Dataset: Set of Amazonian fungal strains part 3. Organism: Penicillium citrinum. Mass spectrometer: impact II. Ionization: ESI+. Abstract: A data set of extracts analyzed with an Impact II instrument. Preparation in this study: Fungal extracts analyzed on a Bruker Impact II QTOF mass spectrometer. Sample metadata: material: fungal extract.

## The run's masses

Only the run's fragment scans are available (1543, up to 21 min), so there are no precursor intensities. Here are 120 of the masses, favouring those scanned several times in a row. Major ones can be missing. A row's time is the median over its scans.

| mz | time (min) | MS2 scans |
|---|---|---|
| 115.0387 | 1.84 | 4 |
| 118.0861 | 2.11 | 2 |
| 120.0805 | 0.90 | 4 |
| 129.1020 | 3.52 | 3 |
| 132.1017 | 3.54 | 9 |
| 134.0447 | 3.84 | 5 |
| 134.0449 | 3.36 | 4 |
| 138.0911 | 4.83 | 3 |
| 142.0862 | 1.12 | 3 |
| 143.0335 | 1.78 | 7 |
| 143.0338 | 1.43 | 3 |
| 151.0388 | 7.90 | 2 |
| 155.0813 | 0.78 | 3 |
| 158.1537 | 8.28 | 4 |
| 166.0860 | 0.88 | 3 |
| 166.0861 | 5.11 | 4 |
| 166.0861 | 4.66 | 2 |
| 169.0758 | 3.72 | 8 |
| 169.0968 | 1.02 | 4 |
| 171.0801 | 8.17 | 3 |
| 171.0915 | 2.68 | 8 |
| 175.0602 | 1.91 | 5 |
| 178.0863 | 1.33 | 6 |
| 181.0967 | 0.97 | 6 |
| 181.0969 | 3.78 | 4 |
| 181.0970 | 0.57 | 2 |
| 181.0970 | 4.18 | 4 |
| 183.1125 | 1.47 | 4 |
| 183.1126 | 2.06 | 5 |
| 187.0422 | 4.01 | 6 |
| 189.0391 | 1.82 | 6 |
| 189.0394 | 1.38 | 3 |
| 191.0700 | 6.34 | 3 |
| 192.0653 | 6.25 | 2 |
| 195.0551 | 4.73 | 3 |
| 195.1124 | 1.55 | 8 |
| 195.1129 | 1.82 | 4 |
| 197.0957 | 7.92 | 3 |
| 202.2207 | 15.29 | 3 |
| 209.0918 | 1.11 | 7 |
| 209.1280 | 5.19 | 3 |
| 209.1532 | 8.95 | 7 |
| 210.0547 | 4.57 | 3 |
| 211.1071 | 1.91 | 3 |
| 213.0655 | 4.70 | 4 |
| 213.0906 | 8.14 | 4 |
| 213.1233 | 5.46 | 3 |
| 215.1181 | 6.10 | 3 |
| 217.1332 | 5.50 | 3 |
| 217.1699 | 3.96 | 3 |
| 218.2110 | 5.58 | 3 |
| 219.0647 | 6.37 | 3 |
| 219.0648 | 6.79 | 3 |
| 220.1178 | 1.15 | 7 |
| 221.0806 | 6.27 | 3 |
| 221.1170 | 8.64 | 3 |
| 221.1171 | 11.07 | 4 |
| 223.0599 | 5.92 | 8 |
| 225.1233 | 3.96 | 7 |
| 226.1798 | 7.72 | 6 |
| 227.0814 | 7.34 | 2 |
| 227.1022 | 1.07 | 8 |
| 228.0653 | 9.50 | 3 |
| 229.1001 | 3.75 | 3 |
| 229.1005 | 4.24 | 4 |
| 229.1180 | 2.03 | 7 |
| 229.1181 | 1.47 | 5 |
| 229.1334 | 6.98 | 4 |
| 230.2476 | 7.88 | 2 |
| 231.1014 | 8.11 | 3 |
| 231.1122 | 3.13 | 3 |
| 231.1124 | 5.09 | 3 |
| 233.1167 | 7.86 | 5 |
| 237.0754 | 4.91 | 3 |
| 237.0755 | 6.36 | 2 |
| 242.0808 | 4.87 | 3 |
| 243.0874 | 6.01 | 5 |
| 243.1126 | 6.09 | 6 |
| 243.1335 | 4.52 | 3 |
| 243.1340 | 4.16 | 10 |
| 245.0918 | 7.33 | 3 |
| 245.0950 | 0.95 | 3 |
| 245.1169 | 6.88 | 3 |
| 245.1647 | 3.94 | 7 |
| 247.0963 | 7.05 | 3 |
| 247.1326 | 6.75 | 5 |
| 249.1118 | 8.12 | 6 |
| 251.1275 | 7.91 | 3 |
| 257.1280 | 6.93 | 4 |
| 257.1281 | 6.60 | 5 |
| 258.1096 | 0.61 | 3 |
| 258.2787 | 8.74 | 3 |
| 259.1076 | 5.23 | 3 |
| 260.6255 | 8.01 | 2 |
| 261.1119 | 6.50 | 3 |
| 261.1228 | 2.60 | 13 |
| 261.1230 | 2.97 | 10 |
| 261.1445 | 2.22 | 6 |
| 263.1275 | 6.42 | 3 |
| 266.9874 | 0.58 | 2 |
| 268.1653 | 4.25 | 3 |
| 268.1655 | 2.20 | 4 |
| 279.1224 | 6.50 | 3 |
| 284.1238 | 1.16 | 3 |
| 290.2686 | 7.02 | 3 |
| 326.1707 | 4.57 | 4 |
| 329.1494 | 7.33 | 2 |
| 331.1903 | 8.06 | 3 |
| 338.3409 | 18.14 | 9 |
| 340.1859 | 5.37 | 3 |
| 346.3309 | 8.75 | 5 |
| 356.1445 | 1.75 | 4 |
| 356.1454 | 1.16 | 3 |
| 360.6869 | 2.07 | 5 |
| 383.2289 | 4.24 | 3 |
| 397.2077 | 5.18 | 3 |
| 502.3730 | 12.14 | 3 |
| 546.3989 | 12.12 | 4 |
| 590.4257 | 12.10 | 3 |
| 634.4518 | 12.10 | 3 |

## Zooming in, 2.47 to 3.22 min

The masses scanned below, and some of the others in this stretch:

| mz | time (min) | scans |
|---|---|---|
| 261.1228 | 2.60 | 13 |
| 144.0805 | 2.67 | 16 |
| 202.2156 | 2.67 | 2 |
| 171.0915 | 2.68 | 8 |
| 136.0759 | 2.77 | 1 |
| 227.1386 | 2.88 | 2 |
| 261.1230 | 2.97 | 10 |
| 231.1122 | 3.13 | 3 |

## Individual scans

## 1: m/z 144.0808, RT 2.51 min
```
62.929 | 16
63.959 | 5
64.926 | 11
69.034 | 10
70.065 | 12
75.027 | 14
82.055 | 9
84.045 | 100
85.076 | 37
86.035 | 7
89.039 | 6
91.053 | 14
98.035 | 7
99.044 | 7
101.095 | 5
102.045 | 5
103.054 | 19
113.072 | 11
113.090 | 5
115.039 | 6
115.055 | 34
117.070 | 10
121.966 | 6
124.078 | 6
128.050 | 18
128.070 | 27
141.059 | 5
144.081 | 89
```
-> Composition C10H10N+; not identified further. A better scan would help confirm this.

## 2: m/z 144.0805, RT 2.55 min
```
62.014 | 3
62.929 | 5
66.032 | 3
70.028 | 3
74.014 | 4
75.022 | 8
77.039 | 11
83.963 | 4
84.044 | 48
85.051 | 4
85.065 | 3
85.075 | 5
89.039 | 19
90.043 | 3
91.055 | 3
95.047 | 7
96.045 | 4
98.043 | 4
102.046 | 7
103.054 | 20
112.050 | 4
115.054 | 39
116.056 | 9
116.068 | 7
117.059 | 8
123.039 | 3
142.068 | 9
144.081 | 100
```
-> Composition C10H10N+; not identified further. Confidence 0.99.
Fragment ions: 77.039 = C6H5+ loss of C4H5N; 89.039 = C7H5+ loss of C3H5N; 91.055 = C7H7+ loss of C3H3N; 102.046 = C8H6+•; 103.054 = C8H7+ loss of C2H3N; 115.054 = C9H7+ loss of CH3N; 144.081 = precursor

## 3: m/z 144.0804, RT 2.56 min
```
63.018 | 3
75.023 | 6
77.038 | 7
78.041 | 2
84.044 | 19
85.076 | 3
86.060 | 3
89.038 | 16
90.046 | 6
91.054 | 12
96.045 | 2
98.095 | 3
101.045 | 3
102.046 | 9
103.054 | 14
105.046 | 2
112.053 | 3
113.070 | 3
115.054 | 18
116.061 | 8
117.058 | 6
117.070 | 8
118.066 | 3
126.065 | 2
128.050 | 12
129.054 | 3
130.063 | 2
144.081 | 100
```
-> Composition C10H10N+; not identified further. Confidence 1.00.
Fragment ions: 77.038 = C6H5+ loss of C4H5N; 89.038 = C7H5+ loss of C3H5N; 90.046 = C7H6+•; 91.054 = C7H7+ loss of C3H3N; 102.046 = C8H6+•; 103.054 = C8H7+ loss of C2H3N; 115.054 = C9H7+ loss of CH3N; 117.070 = C9H9+ loss of HCN; 118.066 = C8H8N+ loss of C2H2; 128.050 = C9H6N+ loss of CH4; 144.081 = precursor

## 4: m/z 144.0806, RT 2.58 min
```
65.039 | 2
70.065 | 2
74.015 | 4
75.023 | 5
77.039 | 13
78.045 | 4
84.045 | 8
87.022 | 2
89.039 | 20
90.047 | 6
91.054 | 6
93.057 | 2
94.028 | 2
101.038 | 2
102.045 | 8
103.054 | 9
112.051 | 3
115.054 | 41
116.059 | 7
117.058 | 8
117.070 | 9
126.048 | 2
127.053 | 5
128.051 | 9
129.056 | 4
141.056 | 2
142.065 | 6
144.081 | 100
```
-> Composition C10H10N+; not identified further. Confidence 1.00.
Fragment ions: 65.039 = C5H5+ loss of C5H5N; 77.039 = C6H5+ loss of C4H5N; 89.039 = C7H5+ loss of C3H5N; 90.047 = C7H6+•; 91.054 = C7H7+ loss of C3H3N; 101.038 = C8H5+ loss of C2H5N; 102.045 = C8H6+•; 103.054 = C8H7+ loss of C2H3N; 115.054 = C9H7+ loss of CH3N; 117.070 = C9H9+ loss of HCN; 144.081 = precursor

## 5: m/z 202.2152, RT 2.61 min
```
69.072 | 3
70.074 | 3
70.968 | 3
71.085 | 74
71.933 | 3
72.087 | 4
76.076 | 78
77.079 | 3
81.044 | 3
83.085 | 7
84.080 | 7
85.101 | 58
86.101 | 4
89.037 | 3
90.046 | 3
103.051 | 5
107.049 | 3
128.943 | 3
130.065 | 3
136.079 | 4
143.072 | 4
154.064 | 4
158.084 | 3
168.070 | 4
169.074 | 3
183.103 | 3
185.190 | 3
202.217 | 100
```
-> Likely formula C12H27NO ([M+H]+, ion C12H28NO+). Confidence 0.84.
Fragment ions: 71.085 = C5H11+; 76.076 = C3H10NO+; 83.085 = C6H11+; 84.080 = C5H10N+; 85.101 = C6H13+; 185.190 = C12H25O+ loss of NH3; 202.217 = precursor

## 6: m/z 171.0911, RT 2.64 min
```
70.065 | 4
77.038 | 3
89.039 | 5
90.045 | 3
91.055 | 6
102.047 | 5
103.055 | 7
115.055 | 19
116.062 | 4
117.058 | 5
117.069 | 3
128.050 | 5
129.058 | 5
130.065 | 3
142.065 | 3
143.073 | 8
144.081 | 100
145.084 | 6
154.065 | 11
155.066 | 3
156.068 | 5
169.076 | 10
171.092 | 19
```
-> Likely formula C11H10N2 ([M+H]+, ion C11H11N2+). Confidence 0.95.
Chance of each structure for C11H10N2 [M+H]+: 2,5-dihydro-1H-pyrido[4,3-b]indole, C1=Cc2[nH]c3ccccc3c2CN1, p=0.06; 3,9-dihydro-2H-pyrido[3,4-b]indole, C1=c2[nH]c3ccccc3c2=CCN1, p=0.05; other, p=0.89
Fragment ions: 89.039 = C7H5+ loss of C4H6N2; 91.055 = C7H7+ loss of C4H4N2; 103.055 = C8H7+ loss of C3H4N2; 115.055 = C9H7+ loss of C2H4N2; 128.050 = C9H6N+ loss of C2H5N; 144.081 = C10H10N+ loss of HCN; 154.065 = C11H8N+ loss of NH3; 171.092 = precursor

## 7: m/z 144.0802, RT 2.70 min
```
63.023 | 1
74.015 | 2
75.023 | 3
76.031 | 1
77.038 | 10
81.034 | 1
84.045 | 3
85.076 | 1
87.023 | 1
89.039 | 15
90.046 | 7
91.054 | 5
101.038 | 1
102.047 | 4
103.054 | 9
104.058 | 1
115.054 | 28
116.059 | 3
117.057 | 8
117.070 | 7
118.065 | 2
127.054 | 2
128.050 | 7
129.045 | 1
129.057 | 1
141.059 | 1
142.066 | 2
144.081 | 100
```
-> Composition C10H10N+; not identified further. Confidence 1.00.
Fragment ions: 63.023 = C5H3+ loss of C5H7N; 77.038 = C6H5+ loss of C4H5N; 89.039 = C7H5+ loss of C3H5N; 90.046 = C7H6+•; 91.054 = C7H7+ loss of C3H3N; 101.038 = C8H5+ loss of C2H5N; 102.047 = C8H6+•; 103.054 = C8H7+ loss of C2H3N; 115.054 = C9H7+ loss of CH3N; 117.070 = C9H9+ loss of HCN; 118.065 = C8H8N+ loss of C2H2; 127.054 = C10H7+ loss of NH3; 128.050 = C9H6N+ loss of CH4; 144.081 = precursor

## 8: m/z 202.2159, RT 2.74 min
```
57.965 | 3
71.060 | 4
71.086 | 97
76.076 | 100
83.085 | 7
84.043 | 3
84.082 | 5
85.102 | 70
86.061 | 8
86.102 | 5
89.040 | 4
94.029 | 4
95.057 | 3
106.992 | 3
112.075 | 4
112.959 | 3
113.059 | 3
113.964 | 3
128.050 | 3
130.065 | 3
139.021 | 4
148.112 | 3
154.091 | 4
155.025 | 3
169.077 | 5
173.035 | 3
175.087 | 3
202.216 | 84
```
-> Likely formula C12H27NO ([M+H]+, ion C12H28NO+). Confidence 0.84.
Fragment ions: 71.086 = C5H11+; 76.076 = C3H10NO+; 83.085 = C6H11+; 84.082 = C5H10N+; 85.102 = C6H13+; 202.216 = precursor

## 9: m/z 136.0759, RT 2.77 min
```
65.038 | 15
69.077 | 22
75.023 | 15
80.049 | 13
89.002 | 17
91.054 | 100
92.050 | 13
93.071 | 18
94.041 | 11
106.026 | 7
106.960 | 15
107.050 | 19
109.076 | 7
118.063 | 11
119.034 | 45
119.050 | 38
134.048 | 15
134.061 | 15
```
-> Ion formula probably C8H10NO+. The call may need more than this one scan.

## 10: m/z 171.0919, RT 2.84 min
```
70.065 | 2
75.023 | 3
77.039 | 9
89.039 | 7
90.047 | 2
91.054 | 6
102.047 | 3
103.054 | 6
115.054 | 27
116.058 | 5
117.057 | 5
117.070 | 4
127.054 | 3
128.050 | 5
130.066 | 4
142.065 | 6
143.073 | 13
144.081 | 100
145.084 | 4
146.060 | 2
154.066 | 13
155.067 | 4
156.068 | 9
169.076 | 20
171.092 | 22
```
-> Likely formula C11H10N2 ([M+H]+, ion C11H11N2+). Confidence 0.96.
Chance of each structure for C11H10N2 [M+H]+: 2,5-dihydro-1H-pyrido[4,3-b]indole, C1=Cc2[nH]c3ccccc3c2CN1, p=0.06; 3,9-dihydro-2H-pyrido[3,4-b]indole, C1=c2[nH]c3ccccc3c2=CCN1, p=0.05; other, p=0.89
Fragment ions: 77.039 = C6H5+ loss of C5H6N2; 89.039 = C7H5+ loss of C4H6N2; 91.054 = C7H7+ loss of C4H4N2; 103.054 = C8H7+ loss of C3H4N2; 115.054 = C9H7+ loss of C2H4N2; 128.050 = C9H6N+ loss of C2H5N; 142.065 = C10H8N+ loss of CH3N; 143.073 = C10H9N+•; 144.081 = C10H10N+ loss of HCN; 154.066 = C11H8N+ loss of NH3; 171.092 = precursor

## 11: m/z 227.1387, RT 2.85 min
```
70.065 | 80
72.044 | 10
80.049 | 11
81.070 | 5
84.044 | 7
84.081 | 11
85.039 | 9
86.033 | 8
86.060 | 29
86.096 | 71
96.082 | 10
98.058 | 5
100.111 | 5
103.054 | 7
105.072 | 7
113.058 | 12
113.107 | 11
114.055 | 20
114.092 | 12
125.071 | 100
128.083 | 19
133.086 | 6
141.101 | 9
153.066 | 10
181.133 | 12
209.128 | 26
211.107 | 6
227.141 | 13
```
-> Likely formula C11H18N2O3 ([M+H]+, ion C11H19N2O3+). Confidence 0.98.
Chance of each structure for C11H18N2O3 [M+H]+: CC(C)CC1NC(=O)C2C(O)CCN2C1=O, p=0.28; cyclo(2-Hydroxy-Pro-Leu), CC(C)CC1NC(=O)C2(O)CCCN2C1=O, p=0.15; CCC(C)C1NC(=O)C2C(O)CCN2C1=O, p=0.06; CCC(C)C1NC(=O)C2CCC(O)N2C1=O, p=0.06; CC(C)CC1N=C(O)C2CCC(O)N2C1=O, p=0.04; other, p=0.41
Fragment ions: 70.065 = C4H8N+; 72.044 = C3H6NO+; 80.049 = C5H6N+; 81.070 = C6H9+; 84.044 = C4H6NO+; 84.081 = C5H10N+; 85.039 = C3H5N2O+; 86.060 = C4H8NO+; 86.096 = C5H12N+; 96.082 = C6H10N+; 100.111 = C6H14N+; 103.054 = C8H7+; 113.107 = C6H13N2+; 114.055 = C5H8NO2+; 114.092 = C6H12NO+; 125.071 = C6H9N2O+; 141.101 = C7H13N2O+ loss of C4H6O2; 153.066 = C7H9N2O2+ loss of C4H10O; 181.133 = C10H17N2O+ loss of CH2O2; 209.128 = C11H17N2O2+ loss of H2O; 211.107 = C10H15N2O3+ loss of CH4; 227.141 = precursor

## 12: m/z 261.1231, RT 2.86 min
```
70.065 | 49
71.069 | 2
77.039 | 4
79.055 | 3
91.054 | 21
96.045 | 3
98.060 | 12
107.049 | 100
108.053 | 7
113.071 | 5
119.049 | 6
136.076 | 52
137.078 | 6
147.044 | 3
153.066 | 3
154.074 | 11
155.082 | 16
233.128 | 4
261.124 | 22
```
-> cyclo(tyrosyl-prolyl), C14H16N2O3, [M+H]+, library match (level 2). SMILES O=C1NC(Cc2ccc(O)cc2)C(=O)N2CCCC12. Class: Carboxylic acids and derivatives.
Fragment ions: 70.065 = C4H8N+ pyrrolinium (proline/pyrrolidine immonium); 79.055 = C6H7+; 91.054 = C7H7+ benzyl/tropylium; 98.060 = C5H8NO+; 107.049 = C7H7O+ hydroxybenzyl; 113.071 = C5H9N2O+; 119.049 = C8H7O+; 136.076 = C8H10NO+ tyrosine immonium; 147.044 = C9H7O2+; 153.066 = C7H9N2O2+ (piece *C1NC(=O)C2CCCN2C1=O); 154.074 = C7H10N2O2+•; 155.082 = C7H11N2O2+ (piece *C1NC(=O)C2CCCN2C1=O); 233.128 = C13H17N2O2+ loss of CO; 261.124 = precursor

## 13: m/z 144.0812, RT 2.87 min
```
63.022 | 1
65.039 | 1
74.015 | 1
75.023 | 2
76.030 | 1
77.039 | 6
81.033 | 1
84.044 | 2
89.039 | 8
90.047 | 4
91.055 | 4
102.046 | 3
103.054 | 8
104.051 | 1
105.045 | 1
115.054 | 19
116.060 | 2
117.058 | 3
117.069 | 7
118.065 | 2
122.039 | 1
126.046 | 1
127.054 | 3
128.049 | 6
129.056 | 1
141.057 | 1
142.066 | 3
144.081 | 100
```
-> Composition C10H10N+; not identified further. Confidence 1.00.
Fragment ions: 63.022 = C5H3+ loss of C5H7N; 77.039 = C6H5+ loss of C4H5N; 89.039 = C7H5+ loss of C3H5N; 90.047 = C7H6+•; 91.055 = C7H7+ loss of C3H3N; 102.046 = C8H6+•; 103.054 = C8H7+ loss of C2H3N; 115.054 = C9H7+ loss of CH3N; 117.069 = C9H9+ loss of HCN; 118.065 = C8H8N+ loss of C2H2; 127.054 = C10H7+ loss of NH3; 128.049 = C9H6N+ loss of CH4; 144.081 = precursor

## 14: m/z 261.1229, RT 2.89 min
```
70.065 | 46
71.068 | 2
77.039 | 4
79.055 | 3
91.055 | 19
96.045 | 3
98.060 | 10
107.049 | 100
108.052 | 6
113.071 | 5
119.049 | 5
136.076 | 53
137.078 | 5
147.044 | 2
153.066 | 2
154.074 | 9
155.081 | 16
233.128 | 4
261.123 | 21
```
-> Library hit: cyclo(tyrosyl-prolyl); C14H16N2O3; [M+H]+; O=C1NC(Cc2ccc(O)cc2)C(=O)N2CCCC12.
Fragment ions: 70.065 = C4H8N+ pyrrolinium (proline/pyrrolidine immonium); 79.055 = C6H7+; 91.055 = C7H7+ benzyl/tropylium; 98.060 = C5H8NO+; 107.049 = C7H7O+ hydroxybenzyl; 113.071 = C5H9N2O+; 119.049 = C8H7O+; 136.076 = C8H10NO+ tyrosine immonium; 147.044 = C9H7O2+; 153.066 = C7H9N2O2+ (piece *C1NC(=O)C2CCCN2C1=O); 155.081 = C7H11N2O2+ (piece *C1NC(=O)C2CCCN2C1=O); 233.128 = C13H17N2O2+ loss of CO; 261.123 = precursor

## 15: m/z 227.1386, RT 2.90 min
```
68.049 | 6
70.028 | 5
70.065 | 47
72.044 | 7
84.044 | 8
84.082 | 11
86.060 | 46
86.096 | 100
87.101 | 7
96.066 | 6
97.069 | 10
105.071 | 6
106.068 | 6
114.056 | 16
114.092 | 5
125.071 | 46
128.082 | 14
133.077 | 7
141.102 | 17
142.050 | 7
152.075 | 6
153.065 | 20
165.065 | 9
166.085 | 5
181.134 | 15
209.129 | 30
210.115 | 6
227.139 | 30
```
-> Likely formula C11H18N2O3 ([M+H]+, ion C11H19N2O3+). Confidence 0.98. Likely class: Carboxylic acids and derivatives.
Chance of each structure for C11H18N2O3 [M+H]+: CC(C)CC1NC(=O)C2C(O)CCN2C1=O, p=0.33; CCC(C)C1NC(=O)C2C(O)CCN2C1=O, p=0.10; cyclo(2-Hydroxy-Pro-Leu), CC(C)CC1NC(=O)C2(O)CCCN2C1=O, p=0.10; CCC(C)C1NC(=O)C2CCC(O)N2C1=O, p=0.05; CC(C)CC1N=C(O)C2CCC(O)N2C1=O, p=0.05; other, p=0.37
Fragment ions: 68.049 = C4H6N+; 70.028 = C3H4NO+; 70.065 = C4H8N+; 72.044 = C3H6NO+; 84.044 = C4H6NO+; 84.082 = C5H10N+; 86.060 = C4H8NO+; 86.096 = C5H12N+; 105.071 = C8H9+; 114.056 = C5H8NO2+; 114.092 = C6H12NO+; 125.071 = C6H9N2O+; 133.077 = C8H9N2+; 141.102 = C7H13N2O+ loss of C4H6O2; 142.050 = C6H8NO3+ loss of C5H11N; 153.065 = C7H9N2O2+ loss of C4H10O; 165.065 = C8H9N2O2+; 166.085 = C9H12NO2+ loss of C2H7NO; 181.134 = C10H17N2O+ loss of CH2O2; 209.129 = C11H17N2O2+ loss of H2O; 227.139 = precursor

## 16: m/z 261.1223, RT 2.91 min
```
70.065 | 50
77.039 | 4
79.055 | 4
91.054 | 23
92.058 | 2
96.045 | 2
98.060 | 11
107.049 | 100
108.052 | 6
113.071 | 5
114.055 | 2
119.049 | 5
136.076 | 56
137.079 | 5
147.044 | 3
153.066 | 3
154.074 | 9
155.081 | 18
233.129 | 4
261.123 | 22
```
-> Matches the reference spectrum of cyclo(tyrosyl-prolyl). Formula C14H16N2O3, ion [M+H]+, structure O=C1NC(Cc2ccc(O)cc2)C(=O)N2CCCC12.
Fragment ions: 70.065 = C4H8N+ pyrrolinium (proline/pyrrolidine immonium); 79.055 = C6H7+; 91.054 = C7H7+ benzyl/tropylium; 98.060 = C5H8NO+; 107.049 = C7H7O+ hydroxybenzyl; 113.071 = C5H9N2O+; 114.055 = C5H8NO2+; 119.049 = C8H7O+; 136.076 = C8H10NO+ tyrosine immonium; 147.044 = C9H7O2+; 153.066 = C7H9N2O2+ (piece *C1NC(=O)C2CCCN2C1=O); 155.081 = C7H11N2O2+ (piece *C1NC(=O)C2CCCN2C1=O); 233.129 = C13H17N2O2+ loss of CO; 261.123 = precursor

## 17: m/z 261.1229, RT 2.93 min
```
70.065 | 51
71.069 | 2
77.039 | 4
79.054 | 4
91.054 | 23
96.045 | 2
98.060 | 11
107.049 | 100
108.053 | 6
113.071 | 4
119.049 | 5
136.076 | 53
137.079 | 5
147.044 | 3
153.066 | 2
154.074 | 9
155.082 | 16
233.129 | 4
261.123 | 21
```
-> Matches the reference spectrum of cyclo(tyrosyl-prolyl). Formula C14H16N2O3, ion [M+H]+, structure O=C1NC(Cc2ccc(O)cc2)C(=O)N2CCCC12.
Fragment ions: 70.065 = C4H8N+ pyrrolinium (proline/pyrrolidine immonium); 79.054 = C6H7+; 91.054 = C7H7+ benzyl/tropylium; 98.060 = C5H8NO+; 107.049 = C7H7O+ hydroxybenzyl; 113.071 = C5H9N2O+; 119.049 = C8H7O+; 136.076 = C8H10NO+ tyrosine immonium; 147.044 = C9H7O2+; 153.066 = C7H9N2O2+ (piece *C1NC(=O)C2CCCN2C1=O); 155.082 = C7H11N2O2+ (piece *C1NC(=O)C2CCCN2C1=O); 233.129 = C13H17N2O2+ loss of CO; 261.123 = precursor

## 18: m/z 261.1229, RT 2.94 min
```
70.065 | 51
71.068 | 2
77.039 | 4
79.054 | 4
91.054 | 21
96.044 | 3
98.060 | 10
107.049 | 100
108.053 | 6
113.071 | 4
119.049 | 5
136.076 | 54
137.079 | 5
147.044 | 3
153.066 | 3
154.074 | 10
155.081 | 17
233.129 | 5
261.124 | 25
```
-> cyclo(tyrosyl-prolyl), C14H16N2O3, [M+H]+, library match (level 2). SMILES c1(O)ccc(CC2NC(=O)C3CCCN3C2=O)cc1.
Fragment ions: 70.065 = C4H8N+ pyrrolinium (proline/pyrrolidine immonium); 79.054 = C6H7+; 91.054 = C7H7+ benzyl/tropylium; 98.060 = C5H8NO+; 107.049 = C7H7O+ hydroxybenzyl; 113.071 = C5H9N2O+; 119.049 = C8H7O+; 136.076 = C8H10NO+ tyrosine immonium; 147.044 = C9H7O2+; 153.066 = C7H9N2O2+ (piece *C1NC(=O)C2CCCN2C1=O); 155.081 = C7H11N2O2+ (piece *C1NC(=O)C2CCCN2C1=O); 233.129 = C13H17N2O2+ loss of CO; 261.124 = precursor

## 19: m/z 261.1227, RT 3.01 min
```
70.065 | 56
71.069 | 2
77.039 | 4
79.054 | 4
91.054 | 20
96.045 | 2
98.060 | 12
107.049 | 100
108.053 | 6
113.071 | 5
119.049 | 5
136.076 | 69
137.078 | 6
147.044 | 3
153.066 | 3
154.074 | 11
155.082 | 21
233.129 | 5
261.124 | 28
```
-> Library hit: cyclo(tyrosyl-prolyl); C14H16N2O3; [M+H]+; O=C1NC(Cc2ccc(O)cc2)C(=O)N2CCCC12. Belongs to Organic acids and derivatives > Carboxylic acids and derivatives.
Fragment ions: 70.065 = C4H8N+ pyrrolinium (proline/pyrrolidine immonium); 79.054 = C6H7+; 91.054 = C7H7+ benzyl/tropylium; 98.060 = C5H8NO+; 107.049 = C7H7O+ hydroxybenzyl; 113.071 = C5H9N2O+; 119.049 = C8H7O+; 136.076 = C8H10NO+ tyrosine immonium; 147.044 = C9H7O2+; 153.066 = C7H9N2O2+ (piece *C1NC(=O)C2CCCN2C1=O); 154.074 = C7H10N2O2+•; 155.082 = C7H11N2O2+ (piece *C1NC(=O)C2CCCN2C1=O); 233.129 = C13H17N2O2+ loss of CO; 261.124 = precursor

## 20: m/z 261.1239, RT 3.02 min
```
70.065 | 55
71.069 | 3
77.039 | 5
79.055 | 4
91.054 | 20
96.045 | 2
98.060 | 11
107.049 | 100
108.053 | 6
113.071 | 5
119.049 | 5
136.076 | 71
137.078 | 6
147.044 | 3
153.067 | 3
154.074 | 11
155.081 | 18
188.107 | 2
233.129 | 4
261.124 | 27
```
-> Putatively cyclo(tyrosyl-prolyl) (C14H16N2O3, [M+H]+): c1cc(CC2NC(=O)C3CCCN3C2=O)ccc1O. Belongs to Carboxylic acids and derivatives.
Fragment ions: 70.065 = C4H8N+ pyrrolinium (proline/pyrrolidine immonium); 79.055 = C6H7+; 91.054 = C7H7+ benzyl/tropylium; 98.060 = C5H8NO+; 107.049 = C7H7O+ hydroxybenzyl; 113.071 = C5H9N2O+; 119.049 = C8H7O+; 136.076 = C8H10NO+ tyrosine immonium; 147.044 = C9H7O2+; 153.067 = C7H9N2O2+ (piece *C1NC(=O)C2CCCN2C1=O); 154.074 = C7H10N2O2+•; 155.081 = C7H11N2O2+ (piece *C1NC(=O)C2CCCN2C1=O); 188.107 = C12H14NO+ loss of C2H3NO2; 233.129 = C13H17N2O2+ loss of CO; 261.124 = precursor

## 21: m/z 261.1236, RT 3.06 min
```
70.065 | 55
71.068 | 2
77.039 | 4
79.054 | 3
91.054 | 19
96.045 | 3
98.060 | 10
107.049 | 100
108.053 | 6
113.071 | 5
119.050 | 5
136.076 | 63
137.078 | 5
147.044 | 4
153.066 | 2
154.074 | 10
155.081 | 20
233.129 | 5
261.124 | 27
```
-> [M+H]+, C14H16N2O3, c1cc(O)ccc1CC1NC(=O)C2CCCN2C1=O, cyclo(tyrosyl-prolyl) [level 2]. Class: Organic acids and derivatives / Carboxylic acids and derivatives.
Fragment ions: 70.065 = C4H8N+ pyrrolinium (proline/pyrrolidine immonium); 79.054 = C6H7+; 91.054 = C7H7+ benzyl/tropylium; 98.060 = C5H8NO+; 107.049 = C7H7O+ hydroxybenzyl; 113.071 = C5H9N2O+; 119.050 = C8H7O+; 136.076 = C8H10NO+ tyrosine immonium; 147.044 = C9H7O2+; 153.066 = C7H9N2O2+ (piece *C1NC(=O)C2CCCN2C1=O); 154.074 = C7H10N2O2+•; 155.081 = C7H11N2O2+ (piece *C1NC(=O)C2CCCN2C1=O); 233.129 = C13H17N2O2+ loss of CO; 261.124 = precursor

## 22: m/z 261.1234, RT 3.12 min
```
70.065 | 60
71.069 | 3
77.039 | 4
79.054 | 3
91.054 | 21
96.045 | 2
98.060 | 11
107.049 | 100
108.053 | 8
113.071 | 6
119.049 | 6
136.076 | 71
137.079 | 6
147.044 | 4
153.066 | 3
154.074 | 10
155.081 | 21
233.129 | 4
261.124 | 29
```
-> cyclo(tyrosyl-prolyl), C14H16N2O3, [M+H]+, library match (level 2). SMILES O=C1NC(Cc2ccc(O)cc2)C(=O)N2CCCC12.
Fragment ions: 70.065 = C4H8N+ pyrrolinium (proline/pyrrolidine immonium); 79.054 = C6H7+; 91.054 = C7H7+ benzyl/tropylium; 98.060 = C5H8NO+; 107.049 = C7H7O+ hydroxybenzyl; 113.071 = C5H9N2O+; 119.049 = C8H7O+; 136.076 = C8H10NO+ tyrosine immonium; 147.044 = C9H7O2+; 153.066 = C7H9N2O2+ (piece *C1NC(=O)C2CCCN2C1=O); 154.074 = C7H10N2O2+•; 155.081 = C7H11N2O2+ (piece *C1NC(=O)C2CCCN2C1=O); 233.129 = C13H17N2O2+ loss of CO; 261.124 = precursor

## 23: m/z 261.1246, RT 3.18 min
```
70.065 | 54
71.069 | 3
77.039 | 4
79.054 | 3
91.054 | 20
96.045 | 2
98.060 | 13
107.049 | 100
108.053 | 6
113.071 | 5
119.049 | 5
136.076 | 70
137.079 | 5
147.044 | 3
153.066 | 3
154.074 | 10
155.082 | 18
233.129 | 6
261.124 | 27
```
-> cyclo(tyrosyl-prolyl), C14H16N2O3, [M+H]+, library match (level 2). SMILES O=C1NC(Cc2ccc(O)cc2)C(=O)N2CCCC12.
Fragment ions: 70.065 = C4H8N+ pyrrolinium (proline/pyrrolidine immonium); 79.054 = C6H7+; 91.054 = C7H7+ benzyl/tropylium; 98.060 = C5H8NO+; 107.049 = C7H7O+ hydroxybenzyl; 113.071 = C5H9N2O+; 119.049 = C8H7O+; 136.076 = C8H10NO+ tyrosine immonium; 147.044 = C9H7O2+; 153.066 = C7H9N2O2+ (piece *C1NC(=O)C2CCCN2C1=O); 154.074 = C7H10N2O2+•; 155.082 = C7H11N2O2+ (piece *C1NC(=O)C2CCCN2C1=O); 233.129 = C13H17N2O2+ loss of CO; 261.124 = precursor

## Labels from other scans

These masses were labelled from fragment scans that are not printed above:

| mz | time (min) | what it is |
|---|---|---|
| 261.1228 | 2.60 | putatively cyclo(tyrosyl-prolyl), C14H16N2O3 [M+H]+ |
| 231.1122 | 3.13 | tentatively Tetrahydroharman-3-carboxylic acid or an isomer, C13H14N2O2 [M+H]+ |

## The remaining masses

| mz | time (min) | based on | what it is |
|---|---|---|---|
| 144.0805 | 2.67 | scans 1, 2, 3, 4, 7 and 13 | probably C10H10N+ |
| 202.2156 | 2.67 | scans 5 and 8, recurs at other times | probably C12H27NO [M+H]+ (perhaps background, or a peak's tail) |
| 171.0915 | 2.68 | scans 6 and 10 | probably C11H10N2 [M+H]+ |
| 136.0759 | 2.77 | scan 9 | tentatively C8H10NO+ |
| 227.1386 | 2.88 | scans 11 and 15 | probably C11H18N2O3 [M+H]+ |
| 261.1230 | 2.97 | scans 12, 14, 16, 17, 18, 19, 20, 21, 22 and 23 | putatively cyclo(tyrosyl-prolyl), C14H16N2O3 [M+H]+ |